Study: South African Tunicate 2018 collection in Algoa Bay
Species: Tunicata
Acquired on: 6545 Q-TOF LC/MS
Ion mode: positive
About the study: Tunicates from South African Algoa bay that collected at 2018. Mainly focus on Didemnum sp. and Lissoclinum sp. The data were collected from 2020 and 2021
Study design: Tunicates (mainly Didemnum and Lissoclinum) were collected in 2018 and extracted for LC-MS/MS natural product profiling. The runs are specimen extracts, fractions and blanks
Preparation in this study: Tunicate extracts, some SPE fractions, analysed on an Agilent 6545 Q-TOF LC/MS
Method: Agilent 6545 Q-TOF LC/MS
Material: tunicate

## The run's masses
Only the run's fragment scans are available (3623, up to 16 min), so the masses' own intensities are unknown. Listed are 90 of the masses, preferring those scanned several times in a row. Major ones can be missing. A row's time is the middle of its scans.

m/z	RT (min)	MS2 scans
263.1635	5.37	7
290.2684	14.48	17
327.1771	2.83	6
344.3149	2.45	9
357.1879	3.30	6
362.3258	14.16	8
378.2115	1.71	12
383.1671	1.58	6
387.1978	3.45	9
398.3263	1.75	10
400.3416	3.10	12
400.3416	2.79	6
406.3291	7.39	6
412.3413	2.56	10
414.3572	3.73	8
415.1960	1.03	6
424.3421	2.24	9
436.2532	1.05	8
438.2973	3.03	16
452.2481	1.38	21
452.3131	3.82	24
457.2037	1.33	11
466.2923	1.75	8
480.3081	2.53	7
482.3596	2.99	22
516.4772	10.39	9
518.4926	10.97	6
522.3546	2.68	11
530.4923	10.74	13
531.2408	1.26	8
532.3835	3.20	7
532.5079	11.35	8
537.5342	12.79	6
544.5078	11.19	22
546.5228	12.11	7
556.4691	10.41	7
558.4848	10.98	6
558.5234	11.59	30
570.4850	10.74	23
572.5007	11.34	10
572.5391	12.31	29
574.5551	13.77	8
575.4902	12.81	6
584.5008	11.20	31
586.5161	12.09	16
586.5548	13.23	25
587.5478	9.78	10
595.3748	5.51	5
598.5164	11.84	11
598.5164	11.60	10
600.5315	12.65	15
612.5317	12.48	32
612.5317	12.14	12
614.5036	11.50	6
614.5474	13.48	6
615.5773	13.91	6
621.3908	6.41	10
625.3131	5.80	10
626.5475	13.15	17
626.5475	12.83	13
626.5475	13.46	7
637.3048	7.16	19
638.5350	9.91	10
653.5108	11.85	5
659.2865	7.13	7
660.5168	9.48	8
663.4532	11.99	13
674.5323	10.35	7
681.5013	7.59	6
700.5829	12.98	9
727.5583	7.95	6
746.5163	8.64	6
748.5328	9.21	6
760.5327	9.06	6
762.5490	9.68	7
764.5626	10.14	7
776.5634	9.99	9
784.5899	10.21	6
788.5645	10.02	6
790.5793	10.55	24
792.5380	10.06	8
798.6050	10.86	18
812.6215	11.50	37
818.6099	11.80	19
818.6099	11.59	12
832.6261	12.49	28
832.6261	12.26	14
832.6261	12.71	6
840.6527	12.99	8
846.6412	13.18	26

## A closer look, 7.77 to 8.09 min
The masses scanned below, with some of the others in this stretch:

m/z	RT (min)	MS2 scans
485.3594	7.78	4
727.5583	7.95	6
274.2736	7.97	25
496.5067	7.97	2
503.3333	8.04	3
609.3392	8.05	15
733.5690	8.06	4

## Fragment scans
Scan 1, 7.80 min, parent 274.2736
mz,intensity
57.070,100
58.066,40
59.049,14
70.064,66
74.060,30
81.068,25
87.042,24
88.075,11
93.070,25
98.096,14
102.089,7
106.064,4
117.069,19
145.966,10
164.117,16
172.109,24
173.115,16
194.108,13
Ion C16H36NO2+, likely [M+H]+ of C16H35NO2; structure open.
Fragment ions: 98.096 C6H12N+; 93.070 C7H9+; 88.075 C4H10NO+ (C12H26O lost); 74.060 C3H8NO+; 70.064 C4H8N+; 59.049 C3H7O+; 58.066 C3H8N+; 57.070 C4H9+
Chance of each structure: Lauryldiethanolamine, CCCCCCCCCCCCN(CCO)CCO as [M+H]+: 0.30; Palmitic acid, CCCCCCCCCCCCCCCC(=O)O as [M+NH4]+: 0.09; 3-[decyl(3-hydroxypropyl)amino]propan-1-ol, CCCCCCCCCCN(CCCO)CCCO as [M+H]+: 0.05; other: 0.56

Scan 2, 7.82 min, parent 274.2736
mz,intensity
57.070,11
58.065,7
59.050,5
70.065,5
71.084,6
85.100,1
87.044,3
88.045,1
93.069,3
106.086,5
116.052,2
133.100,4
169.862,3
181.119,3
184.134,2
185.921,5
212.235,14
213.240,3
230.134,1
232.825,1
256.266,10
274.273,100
Ion C16H36NO2+, likely [M+H]+ of C16H35NO2; structure open.

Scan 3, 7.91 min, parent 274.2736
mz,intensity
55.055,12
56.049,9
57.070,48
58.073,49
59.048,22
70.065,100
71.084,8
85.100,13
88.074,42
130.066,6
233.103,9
[M+H]+ of C16H35NO2; a weak lead is Lauryldiethanolamine, CCCCCCCCCCCCN(CCO)CCO or something close to it. A better scan would help confirm this.
Fragment ions: 70.065 C4H8N+; 59.048 C3H7O+; 57.070 C4H9+; 56.049 C3H6N+; 55.055 C4H7+
Chance of each structure: Lauryldiethanolamine, CCCCCCCCCCCCN(CCO)CCO as [M+H]+: 0.39; Palmitic acid, CCCCCCCCCCCCCCCC(=O)O as [M+NH4]+: 0.07; other: 0.54

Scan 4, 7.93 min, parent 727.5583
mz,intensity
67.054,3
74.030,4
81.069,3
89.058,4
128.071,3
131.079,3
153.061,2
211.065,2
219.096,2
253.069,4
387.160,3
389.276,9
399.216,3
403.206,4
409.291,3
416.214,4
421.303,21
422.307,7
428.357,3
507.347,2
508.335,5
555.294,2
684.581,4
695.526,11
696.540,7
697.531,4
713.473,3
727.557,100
By mass alone: 128.071 C6H10NO2+, 81.069 C6H9+, 67.054 C5H7+.

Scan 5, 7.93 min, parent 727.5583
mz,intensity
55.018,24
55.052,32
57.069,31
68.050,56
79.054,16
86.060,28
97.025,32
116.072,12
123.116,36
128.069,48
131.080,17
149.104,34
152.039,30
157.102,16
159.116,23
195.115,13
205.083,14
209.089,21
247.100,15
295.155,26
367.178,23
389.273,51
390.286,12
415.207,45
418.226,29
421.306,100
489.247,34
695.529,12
Losses from the precursor: CH4O to 695.529. By mass alone: 123.116 C9H15+, 86.060 C4H8NO+, 79.054 C6H7+, 68.050 C4H6N+, 57.069 C4H9+, 55.018 C3H3O+.

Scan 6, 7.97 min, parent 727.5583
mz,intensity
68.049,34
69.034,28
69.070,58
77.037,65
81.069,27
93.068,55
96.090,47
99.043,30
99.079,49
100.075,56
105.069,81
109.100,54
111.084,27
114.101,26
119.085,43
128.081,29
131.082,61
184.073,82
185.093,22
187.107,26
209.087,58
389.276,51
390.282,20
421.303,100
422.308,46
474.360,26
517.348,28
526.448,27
By mass alone: 128.081 C5H10N3O+, 119.085 C9H11+, 81.069 C6H9+, 69.070 C5H9+, 69.034 C4H5O+, 68.049 C4H6N+.

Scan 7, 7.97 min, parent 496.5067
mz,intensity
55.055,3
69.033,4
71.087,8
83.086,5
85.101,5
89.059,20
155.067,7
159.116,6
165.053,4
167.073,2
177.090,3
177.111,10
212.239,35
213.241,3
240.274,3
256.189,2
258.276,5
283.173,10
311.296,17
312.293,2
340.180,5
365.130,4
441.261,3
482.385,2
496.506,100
Best ion formula, uncertain: C32H66NO2+. A better scan would help confirm this.

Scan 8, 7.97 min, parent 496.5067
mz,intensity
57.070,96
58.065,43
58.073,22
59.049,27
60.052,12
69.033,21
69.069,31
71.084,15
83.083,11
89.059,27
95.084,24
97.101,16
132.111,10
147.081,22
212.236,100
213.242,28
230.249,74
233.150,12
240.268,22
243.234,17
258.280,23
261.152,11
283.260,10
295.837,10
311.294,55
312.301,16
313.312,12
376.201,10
Best ion formula, uncertain: C32H66NO2+.
Fragment ions: 311.294 C20H39O2+ (C12H27N lost); 258.280 C16H36NO+; 240.268 C16H34N+; 230.249 C14H32NO+; 97.101 C7H13+; 69.069 C5H9+; 69.033 C4H5O+; 59.049 C3H7O+; 58.065 C3H8N+; 57.070 C4H9+

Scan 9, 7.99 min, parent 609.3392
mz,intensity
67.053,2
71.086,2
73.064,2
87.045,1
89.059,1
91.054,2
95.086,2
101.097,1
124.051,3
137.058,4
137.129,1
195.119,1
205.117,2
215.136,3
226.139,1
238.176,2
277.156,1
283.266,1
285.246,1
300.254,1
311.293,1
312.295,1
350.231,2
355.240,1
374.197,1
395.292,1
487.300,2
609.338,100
Best ion formula, uncertain: C34H50NaO8+.

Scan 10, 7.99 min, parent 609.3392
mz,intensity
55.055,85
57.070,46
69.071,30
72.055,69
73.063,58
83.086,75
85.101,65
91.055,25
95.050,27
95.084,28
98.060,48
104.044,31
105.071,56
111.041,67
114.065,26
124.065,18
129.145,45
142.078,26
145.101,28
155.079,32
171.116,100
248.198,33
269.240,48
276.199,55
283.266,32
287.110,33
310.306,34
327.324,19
Best ion formula, uncertain: C34H50NaO8+.
Fragment ions: 327.324 C21H43O2+; 287.110 C11H20NaO7+; 171.116 C13H15+; 145.101 C11H13+; 142.078 C11H10+•; 111.041 C4H8NaO2+; 105.071 C8H9+; 91.055 C7H7+; 85.101 C6H13+; 83.086 C6H11+; 69.071 C5H9+; 57.070 C4H9+; 55.055 C4H7+

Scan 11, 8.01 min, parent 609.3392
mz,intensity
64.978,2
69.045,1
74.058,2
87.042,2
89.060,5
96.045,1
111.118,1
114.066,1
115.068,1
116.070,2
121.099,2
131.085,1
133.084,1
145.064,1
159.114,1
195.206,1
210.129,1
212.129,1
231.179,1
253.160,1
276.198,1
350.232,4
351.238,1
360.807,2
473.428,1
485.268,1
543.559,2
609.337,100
Best ion formula, uncertain: C34H50NaO8+. A better scan would help confirm this.

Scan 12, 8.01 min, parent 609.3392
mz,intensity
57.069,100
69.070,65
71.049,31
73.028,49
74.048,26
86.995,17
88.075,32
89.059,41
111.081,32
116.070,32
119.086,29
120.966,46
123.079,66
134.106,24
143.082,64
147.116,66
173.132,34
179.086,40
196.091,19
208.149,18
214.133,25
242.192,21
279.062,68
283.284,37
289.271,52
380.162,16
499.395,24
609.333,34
Best ion formula, uncertain: C34H50NaO8+. A better scan would help confirm this.
Fragment ions: 609.333 C34H50NaO8+ precursor; 279.062 C15H12NaO4+; 214.133 C13H19NaO+•; 179.086 C14H11+; 173.132 C13H17+; 147.116 C11H15+; 119.086 C9H11+; 111.081 C7H11O+; 73.028 C3H5O2+; 71.049 C4H7O+; 69.070 C5H9+

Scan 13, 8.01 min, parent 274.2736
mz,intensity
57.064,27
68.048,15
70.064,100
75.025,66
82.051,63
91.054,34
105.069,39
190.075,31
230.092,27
Ion formula C16H36NO2+; adduct and structure open. A better scan would help confirm this. Much of the strong signal is not assigned to this ion.

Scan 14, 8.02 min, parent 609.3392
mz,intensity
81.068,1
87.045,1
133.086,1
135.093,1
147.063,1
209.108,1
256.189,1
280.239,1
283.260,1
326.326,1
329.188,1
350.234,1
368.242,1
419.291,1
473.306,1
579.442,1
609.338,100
Best ion formula, uncertain: C34H50NaO8+. A better scan would help confirm this.

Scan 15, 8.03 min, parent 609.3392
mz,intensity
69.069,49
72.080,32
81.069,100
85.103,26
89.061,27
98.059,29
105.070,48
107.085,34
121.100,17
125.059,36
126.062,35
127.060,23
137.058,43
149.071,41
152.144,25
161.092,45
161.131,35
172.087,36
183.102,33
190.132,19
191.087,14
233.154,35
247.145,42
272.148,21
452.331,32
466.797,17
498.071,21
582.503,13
Best ion formula, uncertain: C34H50NaO8+. A better scan would help confirm this.

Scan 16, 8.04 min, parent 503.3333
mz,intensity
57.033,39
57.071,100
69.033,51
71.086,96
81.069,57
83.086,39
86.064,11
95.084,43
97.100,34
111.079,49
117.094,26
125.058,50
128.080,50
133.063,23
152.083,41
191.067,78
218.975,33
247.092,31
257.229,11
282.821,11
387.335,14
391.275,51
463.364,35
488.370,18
Best ion formula, uncertain: C28H48NaO6+. A better scan would help confirm this.

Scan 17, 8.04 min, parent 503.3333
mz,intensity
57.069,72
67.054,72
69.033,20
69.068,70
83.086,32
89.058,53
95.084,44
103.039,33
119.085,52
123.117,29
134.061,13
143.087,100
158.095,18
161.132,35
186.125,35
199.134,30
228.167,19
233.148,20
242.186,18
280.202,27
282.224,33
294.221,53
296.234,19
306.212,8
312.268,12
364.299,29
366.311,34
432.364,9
Best ion formula, uncertain: C28H48NaO6+. A better scan would help confirm this.
Fragment ions: 280.202 C17H28O3+•; 199.134 C11H19O3+; 161.132 C12H17+; 123.117 C9H15+; 119.085 C9H11+; 103.039 C4H7O3+; 83.086 C6H11+; 69.033 C4H5O+; 67.054 C5H7+; 57.069 C4H9+

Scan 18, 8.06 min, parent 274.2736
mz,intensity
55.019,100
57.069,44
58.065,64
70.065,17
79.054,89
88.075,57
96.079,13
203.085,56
Ion formula C16H36NO2+; adduct and structure open.
Fragment ions: 88.075 C4H10NO+ (C12H26O lost); 79.054 C6H7+; 70.065 C4H8N+; 58.065 C3H8N+; 57.069 C4H9+

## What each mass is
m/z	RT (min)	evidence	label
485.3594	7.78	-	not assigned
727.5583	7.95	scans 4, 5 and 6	not assigned
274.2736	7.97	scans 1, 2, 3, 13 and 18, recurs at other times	tentatively Lauryldiethanolamine or an isomer, C16H35NO2 [M+H]+, usually a lab contaminant (perhaps background, or a peak's tail)
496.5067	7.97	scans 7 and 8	tentatively C32H66NO2+
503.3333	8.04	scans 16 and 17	tentatively C28H48NaO6+
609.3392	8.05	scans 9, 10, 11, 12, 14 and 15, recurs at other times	tentatively C34H50NaO8+ (perhaps background, or a peak's tail)
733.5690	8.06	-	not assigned